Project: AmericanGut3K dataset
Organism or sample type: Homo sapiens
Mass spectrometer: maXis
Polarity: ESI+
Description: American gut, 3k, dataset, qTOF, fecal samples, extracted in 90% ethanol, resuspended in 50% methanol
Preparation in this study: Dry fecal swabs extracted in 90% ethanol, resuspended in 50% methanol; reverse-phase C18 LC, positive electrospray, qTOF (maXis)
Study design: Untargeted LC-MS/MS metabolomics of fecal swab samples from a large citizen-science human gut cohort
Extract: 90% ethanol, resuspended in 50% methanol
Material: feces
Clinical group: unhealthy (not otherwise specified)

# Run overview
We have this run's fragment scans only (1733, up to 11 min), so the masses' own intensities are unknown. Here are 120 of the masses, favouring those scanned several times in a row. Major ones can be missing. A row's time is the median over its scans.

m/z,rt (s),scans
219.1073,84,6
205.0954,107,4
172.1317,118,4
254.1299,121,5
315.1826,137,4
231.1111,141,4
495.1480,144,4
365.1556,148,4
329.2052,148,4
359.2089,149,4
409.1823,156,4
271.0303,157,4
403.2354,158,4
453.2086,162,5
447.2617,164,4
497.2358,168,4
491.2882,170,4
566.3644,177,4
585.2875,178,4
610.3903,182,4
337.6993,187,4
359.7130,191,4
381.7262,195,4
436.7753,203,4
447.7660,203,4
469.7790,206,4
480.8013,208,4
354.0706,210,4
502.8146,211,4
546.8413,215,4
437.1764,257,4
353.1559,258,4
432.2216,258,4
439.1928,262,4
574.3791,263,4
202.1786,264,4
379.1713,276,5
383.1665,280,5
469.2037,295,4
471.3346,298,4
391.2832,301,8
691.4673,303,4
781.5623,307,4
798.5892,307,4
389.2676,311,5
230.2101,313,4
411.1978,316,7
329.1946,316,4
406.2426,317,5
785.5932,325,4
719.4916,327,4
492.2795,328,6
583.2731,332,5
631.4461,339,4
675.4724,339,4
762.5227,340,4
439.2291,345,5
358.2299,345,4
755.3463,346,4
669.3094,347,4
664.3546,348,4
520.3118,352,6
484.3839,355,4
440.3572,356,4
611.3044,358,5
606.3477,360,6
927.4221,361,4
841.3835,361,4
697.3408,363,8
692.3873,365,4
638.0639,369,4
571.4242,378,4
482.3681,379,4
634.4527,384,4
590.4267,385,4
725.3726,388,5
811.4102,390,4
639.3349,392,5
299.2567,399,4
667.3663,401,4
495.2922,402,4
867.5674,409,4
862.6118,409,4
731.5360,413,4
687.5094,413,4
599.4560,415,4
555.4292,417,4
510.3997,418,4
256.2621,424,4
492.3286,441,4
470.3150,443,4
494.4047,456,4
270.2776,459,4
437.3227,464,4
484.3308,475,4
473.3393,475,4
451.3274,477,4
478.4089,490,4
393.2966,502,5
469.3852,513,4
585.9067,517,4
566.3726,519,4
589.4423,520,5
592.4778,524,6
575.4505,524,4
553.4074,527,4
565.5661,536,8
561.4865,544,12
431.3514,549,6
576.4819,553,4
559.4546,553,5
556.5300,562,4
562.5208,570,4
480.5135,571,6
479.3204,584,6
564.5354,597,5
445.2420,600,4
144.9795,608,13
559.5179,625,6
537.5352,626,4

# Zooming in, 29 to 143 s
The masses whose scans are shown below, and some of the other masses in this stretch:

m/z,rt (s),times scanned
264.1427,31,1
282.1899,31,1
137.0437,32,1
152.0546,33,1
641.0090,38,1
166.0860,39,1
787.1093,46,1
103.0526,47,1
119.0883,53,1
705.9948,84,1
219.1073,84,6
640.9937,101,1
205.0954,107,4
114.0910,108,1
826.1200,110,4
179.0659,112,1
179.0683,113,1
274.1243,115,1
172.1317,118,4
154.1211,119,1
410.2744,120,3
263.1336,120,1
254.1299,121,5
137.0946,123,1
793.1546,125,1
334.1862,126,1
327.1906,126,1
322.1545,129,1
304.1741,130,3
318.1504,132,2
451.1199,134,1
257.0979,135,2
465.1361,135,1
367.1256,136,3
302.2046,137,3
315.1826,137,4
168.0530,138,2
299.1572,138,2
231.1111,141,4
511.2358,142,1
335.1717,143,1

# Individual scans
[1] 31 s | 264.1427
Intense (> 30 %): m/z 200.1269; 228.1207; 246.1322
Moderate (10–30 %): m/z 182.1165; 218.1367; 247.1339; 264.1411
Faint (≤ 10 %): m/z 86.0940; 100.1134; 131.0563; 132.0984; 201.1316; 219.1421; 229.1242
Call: Likely formula C11H21NO6 ([M+H]+, ion C11H22NO6+). Likely class: Carboxylic acids and derivatives. A better scan would help confirm this.
Ranked candidates for C11H21NO6 [M+H]+: CC(C)CC(NCC(=O)C(O)C(O)CO)C(=O)O (0.17) | CC(C)CC(NCC1(O)OCC(O)C1O)C(=O)O (in silico) (0.05) | not listed (0.78)
Peaks: 264.1411 C11H22NO6+ precursor | 246.1322 C11H20NO5+ (H2O lost) | 200.1269 C10H18NO3+ (CH2O2 + H2O lost) | 182.1165 C10H16NO2+

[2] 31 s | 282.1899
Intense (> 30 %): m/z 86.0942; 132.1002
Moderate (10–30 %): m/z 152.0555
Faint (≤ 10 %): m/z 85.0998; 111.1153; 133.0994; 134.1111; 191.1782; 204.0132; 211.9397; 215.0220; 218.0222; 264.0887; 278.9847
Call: Tentative composition C12H28NO6+. A better scan would help confirm this.

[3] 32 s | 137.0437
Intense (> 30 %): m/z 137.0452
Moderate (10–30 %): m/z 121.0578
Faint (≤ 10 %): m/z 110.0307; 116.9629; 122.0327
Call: Tentative composition C4H9O5+. A better scan would help confirm this.

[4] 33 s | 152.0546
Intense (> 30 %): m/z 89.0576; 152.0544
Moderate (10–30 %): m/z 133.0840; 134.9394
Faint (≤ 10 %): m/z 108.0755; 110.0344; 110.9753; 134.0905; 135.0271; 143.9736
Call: Tentative composition C4H10NO5+. A better scan would help confirm this.

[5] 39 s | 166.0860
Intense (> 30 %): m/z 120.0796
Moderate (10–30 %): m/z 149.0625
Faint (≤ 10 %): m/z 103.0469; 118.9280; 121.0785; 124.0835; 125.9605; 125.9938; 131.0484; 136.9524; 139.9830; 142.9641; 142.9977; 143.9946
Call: [M+H]+ of C9H11NO2, probably Phenylalanine, NC(Cc1ccccc1)C(=O)O. Likely class: Carboxylic acids and derivatives. A better scan would help confirm this.
Ranked candidates for C9H11NO2 [M+H]+: Phenylalanine, NC(Cc1ccccc1)C(=O)O (0.84) | not listed (0.16)
Peaks: 131.0484 C9H7O+ (H2O + NH3 lost) | 120.0796 C8H10N+ phenylalanine immonium

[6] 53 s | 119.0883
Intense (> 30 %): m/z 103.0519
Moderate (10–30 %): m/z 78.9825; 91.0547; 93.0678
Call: Tentative composition C6H15S+.

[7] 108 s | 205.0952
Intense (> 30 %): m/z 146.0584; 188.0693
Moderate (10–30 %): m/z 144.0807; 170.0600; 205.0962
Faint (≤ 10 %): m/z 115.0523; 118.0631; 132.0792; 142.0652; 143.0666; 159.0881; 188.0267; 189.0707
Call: Losses from the precursor: NH3 to 188.0693. By mass alone: 144.0807 C10H10N+.

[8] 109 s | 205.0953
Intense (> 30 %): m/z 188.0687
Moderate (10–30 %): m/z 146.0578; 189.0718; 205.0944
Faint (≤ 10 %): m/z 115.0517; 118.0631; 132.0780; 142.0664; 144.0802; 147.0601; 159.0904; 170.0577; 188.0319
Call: Losses from the precursor: NH3 to 188.0687. By mass alone: 144.0802 C10H10N+. Ranked ion formulas (unconfirmed): C9H14N2NaO2+, score 0.24; C9H12F3N2+, score 0.22.

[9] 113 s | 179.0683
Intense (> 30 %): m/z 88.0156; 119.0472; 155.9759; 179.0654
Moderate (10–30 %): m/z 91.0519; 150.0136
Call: Tentative composition C8H12NaO3+.
Peaks: 179.0654 C8H12NaO3+ precursor | 119.0472 C6H8NaO+ (C2H4O2 lost)

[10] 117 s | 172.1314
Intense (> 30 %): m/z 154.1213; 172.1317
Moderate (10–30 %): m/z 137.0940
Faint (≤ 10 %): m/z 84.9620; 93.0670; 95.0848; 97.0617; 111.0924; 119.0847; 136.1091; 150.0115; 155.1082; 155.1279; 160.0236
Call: Likely formula C9H17NO2 ([M+H]+, ion C9H18NO2+).
Peaks: 172.1317 C9H18NO2+ precursor | 154.1213 C9H16NO+ (H2O lost) | 119.0847 C9H11+ (2 H2O + NH3 lost) | 95.0848 C7H11+ (C2H7NO2 lost)

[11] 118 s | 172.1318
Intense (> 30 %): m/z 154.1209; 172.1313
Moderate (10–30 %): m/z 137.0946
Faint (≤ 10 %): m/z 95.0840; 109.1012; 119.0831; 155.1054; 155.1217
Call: Losses from the precursor: H2O to 154.1209, H2O + NH3 to 137.0946.

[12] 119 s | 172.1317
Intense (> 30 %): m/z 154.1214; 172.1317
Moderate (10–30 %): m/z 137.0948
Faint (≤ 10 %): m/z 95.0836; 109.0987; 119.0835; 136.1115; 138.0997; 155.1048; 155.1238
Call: [M+H]+ of C9H17NO2, probably gabapentin, NCC1(CC(=O)O)CCCCC1. Likely class: Carboxylic acids and derivatives.
Ranked candidates for C9H17NO2 [M+H]+: gabapentin, NCC1(CC(=O)O)CCCCC1 (0.88) | not listed (0.12)
Peaks: 172.1317 C9H18NO2+ precursor | 154.1214 C9H16NO+ (H2O lost) | 137.0948 C9H13O+ (H2O + NH3 lost)

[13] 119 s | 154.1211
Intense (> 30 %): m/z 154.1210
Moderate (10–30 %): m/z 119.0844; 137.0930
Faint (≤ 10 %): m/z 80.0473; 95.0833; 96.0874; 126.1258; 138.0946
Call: Appears at about the same time as scan 12, and together they fit one molecule, C9H17NO2, as [M+H]+ there and [M+H-H2O]+ here. From this scan alone: Losses from the precursor: CO to 126.1258, H2O + NH3 to 119.0844.

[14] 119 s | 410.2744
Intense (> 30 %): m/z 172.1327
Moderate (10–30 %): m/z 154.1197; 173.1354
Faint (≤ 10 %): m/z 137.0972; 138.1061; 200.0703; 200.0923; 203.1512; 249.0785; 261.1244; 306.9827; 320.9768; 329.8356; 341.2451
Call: Ranked ion formulas (unconfirmed): C19H40NO8+, score 0.11.

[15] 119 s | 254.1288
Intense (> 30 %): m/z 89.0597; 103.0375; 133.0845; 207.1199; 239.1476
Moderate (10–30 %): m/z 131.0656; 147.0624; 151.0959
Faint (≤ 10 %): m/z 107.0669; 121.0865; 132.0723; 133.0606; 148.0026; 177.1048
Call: By mass alone: 121.0865 C5H13O3+.

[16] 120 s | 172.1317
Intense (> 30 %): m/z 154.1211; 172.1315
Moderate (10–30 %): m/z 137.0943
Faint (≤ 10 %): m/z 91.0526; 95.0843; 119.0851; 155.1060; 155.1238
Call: Losses from the precursor: H2O to 154.1211, H2O + NH3 to 137.0943.

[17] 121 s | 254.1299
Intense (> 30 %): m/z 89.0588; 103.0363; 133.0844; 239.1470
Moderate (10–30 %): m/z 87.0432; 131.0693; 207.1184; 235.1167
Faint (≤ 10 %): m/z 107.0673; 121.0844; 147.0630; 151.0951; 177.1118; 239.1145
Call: No annotation.

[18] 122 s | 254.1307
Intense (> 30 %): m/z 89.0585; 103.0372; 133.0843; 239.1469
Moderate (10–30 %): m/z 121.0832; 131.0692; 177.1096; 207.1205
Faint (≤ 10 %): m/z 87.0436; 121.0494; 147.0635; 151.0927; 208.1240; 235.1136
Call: Unassigned.

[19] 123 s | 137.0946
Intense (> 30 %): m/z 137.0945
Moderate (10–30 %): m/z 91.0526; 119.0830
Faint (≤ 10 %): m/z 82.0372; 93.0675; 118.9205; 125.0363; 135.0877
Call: Losses from the precursor: H2O to 119.0830, C2H6O to 91.0526.

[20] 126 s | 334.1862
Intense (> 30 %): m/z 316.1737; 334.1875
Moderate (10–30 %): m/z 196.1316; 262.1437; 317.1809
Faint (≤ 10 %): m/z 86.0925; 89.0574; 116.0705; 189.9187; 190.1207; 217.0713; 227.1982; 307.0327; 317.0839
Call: Likely formula C15H27NO7 ([M+H]+, ion C15H28NO7+). A better scan would help confirm this.
Peaks: 334.1875 C15H28NO7+ precursor | 316.1737 C15H26NO6+ (H2O lost) | 262.1437 C15H20NO3+ | 217.0713 C9H13O6+ | 196.1316 C11H18NO2+ | 116.0705 C5H10NO2+

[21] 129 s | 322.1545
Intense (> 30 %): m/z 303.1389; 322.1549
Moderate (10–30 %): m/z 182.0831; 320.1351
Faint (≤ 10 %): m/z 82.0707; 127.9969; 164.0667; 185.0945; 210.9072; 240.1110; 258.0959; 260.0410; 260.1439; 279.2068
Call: Tentative composition C19H20N3O2+. A better scan would help confirm this.

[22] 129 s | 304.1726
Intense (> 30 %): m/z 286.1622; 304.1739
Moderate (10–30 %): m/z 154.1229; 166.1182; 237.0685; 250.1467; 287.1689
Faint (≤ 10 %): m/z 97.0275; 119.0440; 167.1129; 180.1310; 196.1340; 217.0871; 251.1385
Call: Losses from the precursor: H2O to 286.1622. By mass alone: 154.1229 C9H16NO+.

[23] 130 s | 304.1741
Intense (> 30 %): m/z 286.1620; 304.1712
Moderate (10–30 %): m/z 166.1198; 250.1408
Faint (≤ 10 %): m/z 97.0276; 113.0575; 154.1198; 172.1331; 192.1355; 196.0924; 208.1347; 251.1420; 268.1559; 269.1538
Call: Losses from the precursor: H2O to 286.1620, 3 H2O to 250.1408.

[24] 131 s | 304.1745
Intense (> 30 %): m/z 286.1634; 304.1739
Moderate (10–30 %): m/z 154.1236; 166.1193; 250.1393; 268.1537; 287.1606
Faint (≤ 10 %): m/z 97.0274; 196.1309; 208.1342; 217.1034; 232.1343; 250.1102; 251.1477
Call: Tentative composition C14H26NO6+. A better scan would help confirm this.
Ranked candidates for C14H25NO6 [M+H]+: CC(C)CC1CC(=O)N(CC2(O)OCC(O)C(O)C2O)C1 (0.14) | CC(C)CC1CCN(CC2(O)OCC(O)C(O)C2O)C1=O (0.03) | not listed (0.83)
Peaks: 304.1739 C14H26NO6+ precursor | 286.1634 C14H24NO5+ (H2O lost) | 268.1537 C14H22NO4+ (2 H2O lost) | 251.1477 C11H23O6+ (C3H3N lost) | 97.0274 C5H5O2+

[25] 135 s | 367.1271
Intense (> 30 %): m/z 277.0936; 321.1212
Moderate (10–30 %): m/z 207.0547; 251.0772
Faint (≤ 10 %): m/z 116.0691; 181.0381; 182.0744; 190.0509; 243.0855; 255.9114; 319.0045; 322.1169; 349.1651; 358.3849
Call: Tentative composition C20H19N2O5+. A better scan would help confirm this.
Peaks: 321.1212 C19H17N2O3+ (CH2O2 lost) | 277.0936 C14H15NO5+• | 251.0772 C12H13NO5+• | 207.0547 C13H7N2O+

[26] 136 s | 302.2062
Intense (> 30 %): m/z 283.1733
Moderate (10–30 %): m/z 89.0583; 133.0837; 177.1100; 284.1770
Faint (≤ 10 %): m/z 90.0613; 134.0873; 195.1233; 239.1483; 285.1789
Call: Likely magnesium adduct ion: MgC16H31O2Na+.

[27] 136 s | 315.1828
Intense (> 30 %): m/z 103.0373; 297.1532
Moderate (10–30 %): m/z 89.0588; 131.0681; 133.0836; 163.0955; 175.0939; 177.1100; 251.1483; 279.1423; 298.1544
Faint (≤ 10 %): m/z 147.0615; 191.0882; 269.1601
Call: Likely magnesium adduct ion: MgC15H31O3S+.

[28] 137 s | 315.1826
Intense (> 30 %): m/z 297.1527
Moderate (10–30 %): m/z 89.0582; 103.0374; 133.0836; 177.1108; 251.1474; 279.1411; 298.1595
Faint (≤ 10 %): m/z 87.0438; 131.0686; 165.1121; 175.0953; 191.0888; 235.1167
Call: Likely magnesium adduct ion: MgC15H31O3S+.

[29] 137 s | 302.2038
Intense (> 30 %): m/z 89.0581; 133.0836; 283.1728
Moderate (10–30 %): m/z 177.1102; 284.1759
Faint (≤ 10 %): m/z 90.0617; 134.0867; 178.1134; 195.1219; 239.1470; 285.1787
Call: Likely magnesium adduct ion: MgC16H31O2Na+.

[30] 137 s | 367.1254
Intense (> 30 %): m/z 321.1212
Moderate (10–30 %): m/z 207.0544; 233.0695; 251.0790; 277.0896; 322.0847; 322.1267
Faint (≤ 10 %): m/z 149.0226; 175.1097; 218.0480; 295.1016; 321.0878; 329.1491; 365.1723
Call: No confident match or formula.

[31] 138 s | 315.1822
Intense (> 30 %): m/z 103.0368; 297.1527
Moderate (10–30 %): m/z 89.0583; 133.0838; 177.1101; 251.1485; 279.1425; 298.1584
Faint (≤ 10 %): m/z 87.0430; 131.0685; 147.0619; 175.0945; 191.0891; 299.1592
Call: Likely magnesium adduct ion: MgC15H31O3S+.

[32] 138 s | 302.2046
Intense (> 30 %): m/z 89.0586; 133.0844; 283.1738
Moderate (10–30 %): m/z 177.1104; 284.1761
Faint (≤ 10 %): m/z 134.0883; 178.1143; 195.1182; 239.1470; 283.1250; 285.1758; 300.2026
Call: Likely magnesium adduct ion: MgC16H31O2Na+.

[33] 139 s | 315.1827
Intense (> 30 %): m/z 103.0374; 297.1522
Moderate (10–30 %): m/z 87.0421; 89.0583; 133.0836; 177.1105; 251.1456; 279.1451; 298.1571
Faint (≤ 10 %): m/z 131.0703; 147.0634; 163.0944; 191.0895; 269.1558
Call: Likely magnesium adduct ion: MgC15H31O3S+.

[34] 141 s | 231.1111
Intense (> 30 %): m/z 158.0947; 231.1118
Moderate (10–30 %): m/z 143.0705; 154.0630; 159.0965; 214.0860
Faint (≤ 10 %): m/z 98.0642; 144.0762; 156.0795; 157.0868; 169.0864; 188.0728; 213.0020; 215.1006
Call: The ion is C13H15N2O2+. A better scan would help confirm this. Much of the strong signal is not assigned to this ion.

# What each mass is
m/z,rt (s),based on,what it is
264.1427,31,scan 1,probably C11H21NO6 [M+H]+
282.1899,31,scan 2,tentatively C12H28NO6+
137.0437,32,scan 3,tentatively C4H9O5+
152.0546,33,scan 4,tentatively C4H10NO5+
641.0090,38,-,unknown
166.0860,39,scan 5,"likely Phenylalanine, C9H11NO2 [M+H]+"
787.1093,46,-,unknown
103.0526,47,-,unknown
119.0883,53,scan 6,tentatively C6H15S+
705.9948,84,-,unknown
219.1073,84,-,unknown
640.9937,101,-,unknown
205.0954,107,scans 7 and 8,unknown
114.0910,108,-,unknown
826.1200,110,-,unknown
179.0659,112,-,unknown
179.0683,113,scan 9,tentatively C8H12NaO3+
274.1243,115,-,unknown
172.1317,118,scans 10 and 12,"likely gabapentin, C9H17NO2 [M+H]+"
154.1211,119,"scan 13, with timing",probably [M+H-H2O]+ of the molecule that gives 172.1317 (likely gabapentin)
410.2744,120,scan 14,unknown
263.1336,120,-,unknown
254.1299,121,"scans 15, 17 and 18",unknown
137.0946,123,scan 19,unknown
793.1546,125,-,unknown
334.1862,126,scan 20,probably C15H27NO7 [M+H]+
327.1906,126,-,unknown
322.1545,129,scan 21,tentatively C19H20N3O2+
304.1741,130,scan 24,tentatively C14H26NO6+
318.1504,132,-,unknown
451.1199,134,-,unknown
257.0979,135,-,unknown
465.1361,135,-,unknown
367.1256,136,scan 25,tentatively C20H19N2O5+
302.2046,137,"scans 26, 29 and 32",probably a magnesium adduct ion
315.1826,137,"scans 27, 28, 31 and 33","probably a magnesium adduct ion, in a PEG-type series, so probably a contaminant"
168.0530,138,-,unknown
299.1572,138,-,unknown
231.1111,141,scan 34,probably C13H15N2O2+ (the spectrum may be mixed)
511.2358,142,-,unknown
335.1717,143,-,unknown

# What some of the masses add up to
- At 118 s, 2 masses probably come from one molecule, likely gabapentin (C9H17NO2): 172.1317 [M+H]+ and 154.1211 [M+H-H2O]+.